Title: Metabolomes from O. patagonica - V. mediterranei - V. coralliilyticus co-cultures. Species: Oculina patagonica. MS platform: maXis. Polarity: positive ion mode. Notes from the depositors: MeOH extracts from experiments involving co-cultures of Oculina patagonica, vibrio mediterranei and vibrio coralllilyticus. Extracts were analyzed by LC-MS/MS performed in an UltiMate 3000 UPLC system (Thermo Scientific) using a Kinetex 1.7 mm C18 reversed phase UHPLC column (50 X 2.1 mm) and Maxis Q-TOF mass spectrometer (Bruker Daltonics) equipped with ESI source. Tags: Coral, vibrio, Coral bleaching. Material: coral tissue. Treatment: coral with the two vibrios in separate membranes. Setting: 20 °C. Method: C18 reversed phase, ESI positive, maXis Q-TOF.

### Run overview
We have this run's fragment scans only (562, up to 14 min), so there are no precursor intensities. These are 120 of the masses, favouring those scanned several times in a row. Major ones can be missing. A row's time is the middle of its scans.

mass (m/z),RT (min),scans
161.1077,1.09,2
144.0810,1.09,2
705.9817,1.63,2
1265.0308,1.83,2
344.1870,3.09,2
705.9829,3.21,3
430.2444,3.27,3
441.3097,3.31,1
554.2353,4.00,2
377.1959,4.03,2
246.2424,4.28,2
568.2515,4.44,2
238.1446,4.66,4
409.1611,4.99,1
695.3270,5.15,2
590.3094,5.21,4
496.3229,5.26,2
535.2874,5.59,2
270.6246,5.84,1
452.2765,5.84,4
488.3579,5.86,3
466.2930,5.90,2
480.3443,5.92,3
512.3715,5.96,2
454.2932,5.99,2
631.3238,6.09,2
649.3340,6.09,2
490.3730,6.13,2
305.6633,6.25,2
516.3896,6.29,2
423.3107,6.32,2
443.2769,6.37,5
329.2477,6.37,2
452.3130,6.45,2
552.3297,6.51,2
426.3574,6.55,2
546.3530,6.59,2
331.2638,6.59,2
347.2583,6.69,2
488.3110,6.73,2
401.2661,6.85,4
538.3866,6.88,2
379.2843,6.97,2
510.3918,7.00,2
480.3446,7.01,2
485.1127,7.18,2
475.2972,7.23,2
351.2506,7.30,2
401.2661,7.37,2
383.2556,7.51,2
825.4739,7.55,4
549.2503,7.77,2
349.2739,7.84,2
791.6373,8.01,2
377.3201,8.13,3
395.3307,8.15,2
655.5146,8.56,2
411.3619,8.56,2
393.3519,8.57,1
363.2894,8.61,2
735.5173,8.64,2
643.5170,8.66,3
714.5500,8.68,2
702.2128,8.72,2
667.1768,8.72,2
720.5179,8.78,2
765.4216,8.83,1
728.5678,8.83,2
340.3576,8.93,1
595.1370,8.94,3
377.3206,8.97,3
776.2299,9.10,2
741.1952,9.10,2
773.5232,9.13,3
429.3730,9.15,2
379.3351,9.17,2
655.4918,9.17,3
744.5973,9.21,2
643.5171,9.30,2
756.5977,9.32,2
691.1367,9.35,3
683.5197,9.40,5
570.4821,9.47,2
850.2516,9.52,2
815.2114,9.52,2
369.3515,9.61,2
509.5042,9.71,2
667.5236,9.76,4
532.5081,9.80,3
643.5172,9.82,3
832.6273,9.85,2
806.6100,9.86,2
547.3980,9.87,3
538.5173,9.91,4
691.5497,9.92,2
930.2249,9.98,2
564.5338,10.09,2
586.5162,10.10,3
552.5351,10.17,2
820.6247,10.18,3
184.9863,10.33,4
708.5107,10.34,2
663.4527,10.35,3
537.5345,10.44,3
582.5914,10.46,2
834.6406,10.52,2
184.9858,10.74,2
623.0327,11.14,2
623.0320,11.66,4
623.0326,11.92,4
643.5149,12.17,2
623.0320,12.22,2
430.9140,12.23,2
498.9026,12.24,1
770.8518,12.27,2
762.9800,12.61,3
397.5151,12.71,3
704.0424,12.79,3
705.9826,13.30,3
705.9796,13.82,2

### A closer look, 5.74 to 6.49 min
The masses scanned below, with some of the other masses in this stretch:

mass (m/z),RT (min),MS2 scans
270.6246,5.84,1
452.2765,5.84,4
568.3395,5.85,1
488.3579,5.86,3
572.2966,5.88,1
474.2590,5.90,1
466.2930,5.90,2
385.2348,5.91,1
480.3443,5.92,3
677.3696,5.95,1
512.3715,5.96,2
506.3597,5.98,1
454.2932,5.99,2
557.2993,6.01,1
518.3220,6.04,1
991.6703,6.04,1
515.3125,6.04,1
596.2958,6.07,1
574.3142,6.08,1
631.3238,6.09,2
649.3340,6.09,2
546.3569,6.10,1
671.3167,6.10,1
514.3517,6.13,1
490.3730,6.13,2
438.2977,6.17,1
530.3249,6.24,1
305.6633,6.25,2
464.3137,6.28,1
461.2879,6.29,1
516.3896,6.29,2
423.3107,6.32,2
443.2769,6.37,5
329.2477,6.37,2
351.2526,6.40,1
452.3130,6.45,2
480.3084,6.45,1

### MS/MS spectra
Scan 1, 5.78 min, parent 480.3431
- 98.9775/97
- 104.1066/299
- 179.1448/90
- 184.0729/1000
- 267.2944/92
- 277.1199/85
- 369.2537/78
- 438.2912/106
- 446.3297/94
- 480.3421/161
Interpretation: Likely formula C24H50NO6P ([M+H]+, ion C24H51NO6P+). Estimated probability 0.79.
Annotated peaks:
  m/z 480.3421 C24H51NO6P+ (precursor)
  m/z 369.2537 C21H38O3P+
  m/z 184.0729 C5H15NO4P+
  m/z 104.1066 C5H14NO+
Structure candidates for C24H50NO6P [M+H]+, most likely first:
  CCCCCCCCCCCCCCCC1OCC(COP(=O)([O-])OCC[N+](C)(C)C)O1 0.20
  other 0.80

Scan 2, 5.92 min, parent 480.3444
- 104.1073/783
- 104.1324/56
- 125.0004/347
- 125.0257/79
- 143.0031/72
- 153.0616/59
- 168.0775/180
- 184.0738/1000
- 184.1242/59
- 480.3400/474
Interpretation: Likely formula C24H50NO6P ([M+H]+, ion C24H51NO6P+). Estimated probability 0.94. Likely class: Glycerophospholipids.
Annotated peaks:
  m/z 480.3400 C24H51NO6P+ (precursor)
  m/z 184.0738 C5H15NO4P+
  m/z 168.0775 C5H15NO3P+
  m/z 125.0004 C2H6O4P+
  m/z 104.1073 C5H14NO+

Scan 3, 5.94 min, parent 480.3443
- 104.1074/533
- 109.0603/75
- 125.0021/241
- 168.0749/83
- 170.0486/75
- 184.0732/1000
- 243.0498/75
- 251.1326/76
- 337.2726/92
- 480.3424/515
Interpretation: Tentatively the lipid LPC O-16:1 (C24H50NO6P, [M+H]+). Estimated probability 0.58.
Annotated peaks:
  m/z 480.3424 C24H51NO6P+ (precursor)
  m/z 337.2726 C21H37O3+
  m/z 184.0732 C5H15NO4P+
  m/z 104.1074 C5H14NO+

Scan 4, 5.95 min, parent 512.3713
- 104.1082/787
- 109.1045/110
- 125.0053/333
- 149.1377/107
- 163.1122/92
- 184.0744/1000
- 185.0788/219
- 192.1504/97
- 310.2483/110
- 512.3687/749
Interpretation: Best ion formula, uncertain: C25H55NO7P+. Estimated probability 0.64. Likely class: Glycerophospholipids.
Annotated peaks:
  m/z 512.3687 C25H55NO7P+ (precursor)
  m/z 310.2483 C15H37NO3P+
  m/z 163.1122 C11H15O+
  m/z 104.1082 C5H14NO+

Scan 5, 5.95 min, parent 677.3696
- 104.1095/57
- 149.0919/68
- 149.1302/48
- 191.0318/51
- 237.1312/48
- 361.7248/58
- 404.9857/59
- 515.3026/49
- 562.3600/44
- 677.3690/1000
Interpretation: Best ion formula, uncertain: C41H49N4O5+. Estimated probability 0.57.
Annotated peaks:
  m/z 677.3690 C41H49N4O5+ (precursor)
  m/z 149.0919 C5H13N2O3+

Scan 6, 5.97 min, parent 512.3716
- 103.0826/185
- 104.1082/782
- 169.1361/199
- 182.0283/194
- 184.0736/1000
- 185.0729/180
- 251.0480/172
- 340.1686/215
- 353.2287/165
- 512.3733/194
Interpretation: Best ion formula, uncertain: C25H55NO7P+. Estimated probability 0.66. Likely class: Glycerophospholipids.
Annotated peaks:
  m/z 512.3733 C25H55NO7P+ (precursor)
  m/z 184.0736 C5H15NO4P+
  m/z 104.1082 C5H14NO+
Structure candidates for C25H54NO7P [M+H]+, most likely first:
  1-O-(2-methoxyhexadecyl)-glycerol-3-phosphocholine, CCCCCCCCCCCCCCC(COCC(O)COP(=O)([O-])OCC[N+](C)(C)C)OC 0.38
  CCCCCCCCCCCCCCCC(C)(O)OCC(O)COP(=O)([O-])OCC[N+](C)(C)C 0.11
  CCCCCCCCCCCCCCC(O)COCC(COP(=O)([O-])OCC[N+](C)(C)C)OC 0.05
  other 0.46

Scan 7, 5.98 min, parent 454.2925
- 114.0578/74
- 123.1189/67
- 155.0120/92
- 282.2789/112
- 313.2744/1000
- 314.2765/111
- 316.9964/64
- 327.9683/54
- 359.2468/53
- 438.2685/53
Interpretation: [M+H]+ of LPE 16:0, C21H44NO7P (rule-based lipid annotation).
Annotated peaks:
  m/z 313.2744 C19H37O3+
  m/z 282.2789 C18H36NO+

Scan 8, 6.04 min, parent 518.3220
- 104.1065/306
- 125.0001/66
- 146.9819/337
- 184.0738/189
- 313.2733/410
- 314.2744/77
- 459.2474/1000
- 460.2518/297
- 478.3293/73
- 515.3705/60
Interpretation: Lipid LPC 16:0 (C24H50NO7P, [M+Na]+); chains and positions are not fixed. Estimated probability 0.93.
Annotated peaks:
  m/z 459.2474 C21H41NaO7P+
  m/z 313.2733 C19H37O3+
  m/z 146.9819 C2H5NaO4P+
  m/z 104.1065 C5H14NO+

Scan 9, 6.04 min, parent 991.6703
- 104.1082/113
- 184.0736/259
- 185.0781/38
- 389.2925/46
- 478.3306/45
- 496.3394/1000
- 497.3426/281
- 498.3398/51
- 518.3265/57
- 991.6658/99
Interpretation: Elutes with scan 8, and together they fit one molecule, C24H50NO7P, as [M+Na]+ there and [2M+H]+ here. The ion is then C48H101N2O14P2+.
Annotated peaks:
  m/z 991.6658 C48H101N2O14P2+ (precursor)
  m/z 184.0736 C5H15NO4P+
  m/z 104.1082 C5H14NO+

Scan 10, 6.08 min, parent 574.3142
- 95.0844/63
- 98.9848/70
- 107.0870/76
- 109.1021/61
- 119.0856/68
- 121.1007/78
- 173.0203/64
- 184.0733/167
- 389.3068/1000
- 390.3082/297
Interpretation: Tentatively the lipid LPS 22:4 (C28H48NO9P, [M+H]+). This scan alone may not settle the call. Estimated probability 0.69.
Annotated peaks:
  m/z 389.3068 C25H41O3+
  m/z 184.0733 C5H15NO4P+
  m/z 173.0203 C3H10O6P+
  m/z 121.1007 C9H13+
  m/z 119.0856 C9H11+
  m/z 109.1021 C8H13+
  m/z 98.9848 H4O4P+
  m/z 95.0844 C7H11+

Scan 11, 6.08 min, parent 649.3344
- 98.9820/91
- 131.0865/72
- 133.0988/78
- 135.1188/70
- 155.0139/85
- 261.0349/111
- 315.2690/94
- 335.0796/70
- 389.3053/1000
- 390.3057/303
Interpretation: Tentatively the lipid LPI 22:4 (C31H53O12P, [M+H]+). Estimated probability 0.58.
Annotated peaks:
  m/z 389.3053 C25H41O3+
  m/z 315.2690 C22H35O+
  m/z 131.0865 C10H11+

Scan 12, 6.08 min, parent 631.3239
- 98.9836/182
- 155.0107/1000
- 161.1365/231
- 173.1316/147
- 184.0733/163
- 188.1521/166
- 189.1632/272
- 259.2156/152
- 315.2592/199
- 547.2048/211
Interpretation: Best ion formula, uncertain: C36H48NaO8+. Estimated probability 0.57.

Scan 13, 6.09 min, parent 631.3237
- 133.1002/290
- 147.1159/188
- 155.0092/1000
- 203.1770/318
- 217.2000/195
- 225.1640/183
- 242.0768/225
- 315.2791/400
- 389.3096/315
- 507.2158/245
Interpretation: No formula scored well. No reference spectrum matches.

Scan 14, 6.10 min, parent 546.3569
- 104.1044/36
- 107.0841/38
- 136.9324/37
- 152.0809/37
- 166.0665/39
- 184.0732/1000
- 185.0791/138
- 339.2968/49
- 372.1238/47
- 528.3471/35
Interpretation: No formula scored well. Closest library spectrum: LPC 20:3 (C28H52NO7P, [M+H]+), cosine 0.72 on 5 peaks; too weak to name it.

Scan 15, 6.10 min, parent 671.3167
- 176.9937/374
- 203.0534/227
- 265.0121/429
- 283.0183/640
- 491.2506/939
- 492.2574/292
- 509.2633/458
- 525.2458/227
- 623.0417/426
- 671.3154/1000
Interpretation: Elutes with scan 11, and the two masses fit one molecule, C31H53O12P, as [M+H]+ there and [M+Na]+ here. Going by this scan only: Losses from the precursor: C6H10O5 to 509.2633, C6H12O6 to 491.2506. No formula scored well. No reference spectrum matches.

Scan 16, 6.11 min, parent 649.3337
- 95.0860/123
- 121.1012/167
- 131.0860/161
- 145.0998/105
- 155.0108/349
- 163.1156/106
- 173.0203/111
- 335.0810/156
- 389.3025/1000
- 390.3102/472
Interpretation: Tentatively the lipid LPI 22:4 (C31H53O12P, [M+H]+). Estimated probability 0.58.
Annotated peaks:
  m/z 389.3025 C25H41O3+
  m/z 335.0810 C20H16O3P+
  m/z 173.0203 C3H10O6P+
  m/z 155.0108 C3H8O5P+
  m/z 131.0860 C10H11+
  m/z 121.1012 C9H13+
  m/z 95.0860 C7H11+

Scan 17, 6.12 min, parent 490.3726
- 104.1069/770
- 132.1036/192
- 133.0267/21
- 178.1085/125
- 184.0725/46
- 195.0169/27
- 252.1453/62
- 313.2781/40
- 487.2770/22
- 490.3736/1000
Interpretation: Tentatively LDGCC 16:0, CCCCCCCCCCCCCCCC(=O)OCC(O)COC(OCC[N+](C)(C)C)C(=O)[O-] or a related isomer (C26H51NO7, [M+H]+). This scan alone may not settle the call. Estimated probability 0.69.
Annotated peaks:
  m/z 490.3736 C26H52NO7+ (precursor)
  m/z 252.1453 C10H22NO6+
  m/z 178.1085 C7H16NO4+
  m/z 104.1069 C5H14NO+

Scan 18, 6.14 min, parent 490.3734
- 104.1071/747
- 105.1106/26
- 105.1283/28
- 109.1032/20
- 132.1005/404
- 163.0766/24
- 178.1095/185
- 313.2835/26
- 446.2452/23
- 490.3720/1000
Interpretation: Tentatively LDGCC 16:0, CCCCCCCCCCCCCCCC(=O)OCC(O)COC(OCC[N+](C)(C)C)C(=O)[O-] or a related isomer (C26H51NO7, [M+H]+). This scan alone may not settle the call. Estimated probability 0.69.
Annotated peaks:
  m/z 490.3720 C26H52NO7+ (precursor)
  m/z 104.1071 C5H14NO+

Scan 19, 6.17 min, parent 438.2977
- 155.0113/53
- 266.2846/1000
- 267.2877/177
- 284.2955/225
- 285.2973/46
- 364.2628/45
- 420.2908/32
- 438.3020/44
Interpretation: LPE O-16:1, C21H44NO6P, [M+H]+ (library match). Compound class: ether lysophosphatidylethanolamine.
Annotated peaks:
  m/z 438.3020 C21H45NO6P+ (precursor)
  m/z 420.2908 C21H43NO5P+
  m/z 364.2628 C18H39NO4P+
  m/z 284.2955 C18H38NO+
  m/z 266.2846 C18H36N+
  m/z 155.0113 C3H8O5P+

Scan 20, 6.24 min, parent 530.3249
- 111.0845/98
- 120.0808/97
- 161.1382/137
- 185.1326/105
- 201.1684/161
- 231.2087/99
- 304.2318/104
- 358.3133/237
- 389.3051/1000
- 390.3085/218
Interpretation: Level 3: LPE 22:4 | C27H48NO7P | [M+H]+.
Annotated peaks:
  m/z 389.3051 C25H41O3+
  m/z 358.3133 C24H40NO+
  m/z 185.1326 C14H17+
  m/z 120.0808 C8H10N+

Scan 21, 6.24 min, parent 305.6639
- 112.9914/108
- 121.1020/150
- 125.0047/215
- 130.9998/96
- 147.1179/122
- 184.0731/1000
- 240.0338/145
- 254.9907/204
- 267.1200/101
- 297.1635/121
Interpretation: No formula scored well. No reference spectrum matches.

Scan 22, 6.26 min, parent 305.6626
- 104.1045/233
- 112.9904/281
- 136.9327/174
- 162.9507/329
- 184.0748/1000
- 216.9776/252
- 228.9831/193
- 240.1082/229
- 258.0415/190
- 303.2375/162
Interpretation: No formula scored well. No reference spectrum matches.

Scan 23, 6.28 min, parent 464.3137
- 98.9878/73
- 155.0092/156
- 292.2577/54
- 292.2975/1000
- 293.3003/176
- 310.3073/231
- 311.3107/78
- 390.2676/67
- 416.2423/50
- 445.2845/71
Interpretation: The ion is C23H47NO6P+. This scan alone may not settle the call.

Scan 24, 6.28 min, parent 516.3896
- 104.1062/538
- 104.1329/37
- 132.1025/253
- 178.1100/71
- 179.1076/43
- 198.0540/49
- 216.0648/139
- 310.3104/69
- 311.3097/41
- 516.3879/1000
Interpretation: [M+H]+ of C28H53NO7; probably LDGCC 18:1, CCCCCCCCC=CCCCCCCCC(=O)OCC(O)COC(OCC[N+](C)(C)C)C(=O)[O-] or a near isomer. Estimated probability 0.75.
Annotated peaks:
  m/z 516.3879 C28H54NO7+ (precursor)
  m/z 310.3104 C20H40NO+
  m/z 179.1076 C11H15O2+
  m/z 132.1025 C6H14NO2+
  m/z 104.1062 C5H14NO+
Structure candidates for C28H53NO7 [M+H]+, most likely first:
  LDGCC 18:1, CCCCCCCCC=CCCCCCCCC(=O)OCC(O)COC(OCC[N+](C)(C)C)C(=O)[O-] 0.41
  other 0.59

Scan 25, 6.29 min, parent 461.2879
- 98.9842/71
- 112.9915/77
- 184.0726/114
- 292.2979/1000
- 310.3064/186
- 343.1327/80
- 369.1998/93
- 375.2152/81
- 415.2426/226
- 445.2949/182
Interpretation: Best ion formula, uncertain: C25H42NaO6+. This scan alone may not settle the call.

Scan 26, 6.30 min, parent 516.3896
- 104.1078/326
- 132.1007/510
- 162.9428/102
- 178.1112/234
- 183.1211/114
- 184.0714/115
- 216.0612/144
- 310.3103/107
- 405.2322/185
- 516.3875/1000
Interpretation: Best ion formula, uncertain: C28H54NO7+. This scan alone may not settle the call.

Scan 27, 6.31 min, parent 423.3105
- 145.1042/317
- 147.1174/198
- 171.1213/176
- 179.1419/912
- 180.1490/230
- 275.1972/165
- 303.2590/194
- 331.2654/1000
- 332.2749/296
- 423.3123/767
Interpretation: Best ion formula, uncertain: C25H43O5+.

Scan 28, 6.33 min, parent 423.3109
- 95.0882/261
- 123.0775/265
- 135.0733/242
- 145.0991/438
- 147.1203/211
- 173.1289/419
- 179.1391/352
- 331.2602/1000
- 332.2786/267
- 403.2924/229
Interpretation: Best ion formula, uncertain: C25H43O5+. This scan alone may not settle the call. Much of the strong signal is not assigned to this ion.

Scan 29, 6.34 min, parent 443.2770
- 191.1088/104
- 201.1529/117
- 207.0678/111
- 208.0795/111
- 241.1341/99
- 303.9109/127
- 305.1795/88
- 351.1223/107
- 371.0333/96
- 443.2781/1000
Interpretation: Best ion formula, uncertain: C25H40NaO5+. This ion alone may not settle the call.

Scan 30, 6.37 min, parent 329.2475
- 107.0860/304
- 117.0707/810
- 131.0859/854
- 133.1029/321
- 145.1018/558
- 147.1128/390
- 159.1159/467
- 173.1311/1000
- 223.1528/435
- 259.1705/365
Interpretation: The ion is C22H33O2+. Much of the strong signal is not assigned to this ion.

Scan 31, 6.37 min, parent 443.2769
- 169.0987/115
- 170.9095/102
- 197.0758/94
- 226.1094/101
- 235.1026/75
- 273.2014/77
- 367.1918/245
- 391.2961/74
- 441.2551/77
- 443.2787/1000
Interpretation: Best ion formula, uncertain: C25H40NaO5+. This ion alone may not settle the call.

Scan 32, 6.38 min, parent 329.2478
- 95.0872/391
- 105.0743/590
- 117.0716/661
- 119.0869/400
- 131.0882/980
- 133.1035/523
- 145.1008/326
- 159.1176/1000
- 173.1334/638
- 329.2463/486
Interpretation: The ion is C22H33O2+. Much of the strong signal is not assigned to this ion.

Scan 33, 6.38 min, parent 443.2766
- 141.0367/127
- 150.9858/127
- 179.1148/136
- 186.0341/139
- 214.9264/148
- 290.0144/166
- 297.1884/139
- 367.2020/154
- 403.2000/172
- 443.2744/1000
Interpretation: Best ion formula, uncertain: C25H40NaO5+. This ion alone may not settle the call. Much of the strong signal is not assigned to this ion.

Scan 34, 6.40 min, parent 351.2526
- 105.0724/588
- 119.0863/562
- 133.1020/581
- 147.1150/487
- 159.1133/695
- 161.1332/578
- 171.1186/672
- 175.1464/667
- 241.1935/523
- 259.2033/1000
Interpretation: Likely formula C21H34O4 ([M+H]+, ion C21H35O4+).

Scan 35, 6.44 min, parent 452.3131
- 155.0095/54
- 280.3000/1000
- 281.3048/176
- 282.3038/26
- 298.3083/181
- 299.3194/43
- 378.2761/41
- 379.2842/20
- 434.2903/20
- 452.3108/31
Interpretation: Tentatively the lipid LPE O-17:1 (C22H46NO6P, [M+H]+). Estimated probability 0.62.
Annotated peaks:
  m/z 452.3108 C22H47NO6P+ (precursor)
  m/z 378.2761 C19H41NO4P+
  m/z 298.3083 C19H40NO+
  m/z 280.3000 C19H38N+
  m/z 155.0095 C3H8O5P+

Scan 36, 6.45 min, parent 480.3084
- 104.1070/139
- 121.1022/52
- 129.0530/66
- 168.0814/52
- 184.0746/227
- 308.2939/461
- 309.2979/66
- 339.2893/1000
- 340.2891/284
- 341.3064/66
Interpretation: The ion is C23H47NO7P+. Estimated probability 1.00. Likely class: Glycerophospholipids.
Annotated peaks:
  m/z 341.3064 C21H41O3+
  m/z 339.2893 C21H39O3+
  m/z 308.2939 C20H38NO+
  m/z 168.0814 C12H10N+
  m/z 121.1022 C9H13+
  m/z 104.1070 C5H14NO+

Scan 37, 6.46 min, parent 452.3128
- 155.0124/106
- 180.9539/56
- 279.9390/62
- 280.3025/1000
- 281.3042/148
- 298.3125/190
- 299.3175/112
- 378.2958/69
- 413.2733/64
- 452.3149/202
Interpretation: Tentatively the lipid LPE O-17:1 (C22H46NO6P, [M+H]+). Estimated probability 0.59.
Annotated peaks:
  m/z 452.3149 C22H47NO6P+ (precursor)
  m/z 298.3125 C19H40NO+
  m/z 280.3025 C19H38N+

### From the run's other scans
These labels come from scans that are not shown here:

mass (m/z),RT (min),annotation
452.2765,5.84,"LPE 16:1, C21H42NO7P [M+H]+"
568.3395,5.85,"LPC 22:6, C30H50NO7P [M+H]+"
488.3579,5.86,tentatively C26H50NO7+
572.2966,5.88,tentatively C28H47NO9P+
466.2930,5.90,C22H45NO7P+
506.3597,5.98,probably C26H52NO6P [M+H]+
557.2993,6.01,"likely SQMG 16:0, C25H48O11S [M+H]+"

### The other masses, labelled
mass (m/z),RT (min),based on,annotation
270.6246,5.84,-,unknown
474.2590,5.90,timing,probably [M+Na]+ of the molecule that gives 452.2765 (LPE 16:1)
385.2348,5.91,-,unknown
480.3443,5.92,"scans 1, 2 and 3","tentatively LPC O-16:1, C24H50NO6P [M+H]+"
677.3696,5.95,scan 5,tentatively C41H49N4O5+
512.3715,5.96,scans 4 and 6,tentatively C25H55NO7P+
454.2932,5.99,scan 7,"LPE 16:0, C21H44NO7P [M+H]+"
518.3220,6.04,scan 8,"LPC 16:0, C24H50NO7P [M+Na]+"
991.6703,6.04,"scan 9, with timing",probably [2M+H]+ of the molecule that gives 518.3220 (LPC 16:0)
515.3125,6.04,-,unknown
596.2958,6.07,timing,probably [M+Na]+ of the molecule that gives 574.3142 (tentatively LPS 22:4)
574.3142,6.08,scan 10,"tentatively LPS 22:4, C28H48NO9P [M+H]+"
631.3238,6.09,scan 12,tentatively C36H48NaO8+
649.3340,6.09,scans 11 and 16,"tentatively LPI 22:4, C31H53O12P [M+H]+"
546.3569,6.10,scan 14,unknown
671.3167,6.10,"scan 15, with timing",probably [M+Na]+ of the molecule that gives 649.3340 (tentatively LPI 22:4)
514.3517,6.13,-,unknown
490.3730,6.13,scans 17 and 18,"tentatively LDGCC 16:0 or an isomer, C26H51NO7 [M+H]+"
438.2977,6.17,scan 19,"putatively LPE O-16:1, C21H44NO6P [M+H]+"
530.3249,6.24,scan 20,"LPE 22:4, C27H48NO7P [M+H]+"
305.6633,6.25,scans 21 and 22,unknown
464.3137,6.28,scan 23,probably C23H47NO6P+
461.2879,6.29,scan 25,tentatively C25H42NaO6+
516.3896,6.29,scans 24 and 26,"likely LDGCC 18:1 or an isomer, C28H53NO7 [M+H]+"
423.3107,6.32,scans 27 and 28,tentatively C25H43O5+
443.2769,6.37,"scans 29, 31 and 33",tentatively C25H40NaO5+
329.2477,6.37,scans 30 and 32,probably C22H33O2+ (the spectrum may be mixed)
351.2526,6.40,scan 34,probably C21H34O4 [M+H]+
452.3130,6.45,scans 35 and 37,"tentatively LPE O-17:1, C22H46NO6P [M+H]+"
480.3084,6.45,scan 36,C23H47NO7P+

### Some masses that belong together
- At 5.84 min, 2 masses probably come from one molecule, LPE 16:1 (C21H42NO7P): 452.2765 [M+H]+ and 474.2590 [M+Na]+.
- At 6.04 min, 2 masses probably come from one molecule, LPC 16:0 (C24H50NO7P): 518.3220 [M+Na]+ and 991.6703 [2M+H]+.
- At 6.08 min, 2 masses probably come from one molecule, tentatively LPS 22:4 (C28H48NO9P): 574.3142 [M+H]+ and 596.2958 [M+Na]+.
- At 6.09 min, 2 masses probably come from one molecule, tentatively LPI 22:4 (C31H53O12P): 649.3340 [M+H]+ and 671.3167 [M+Na]+.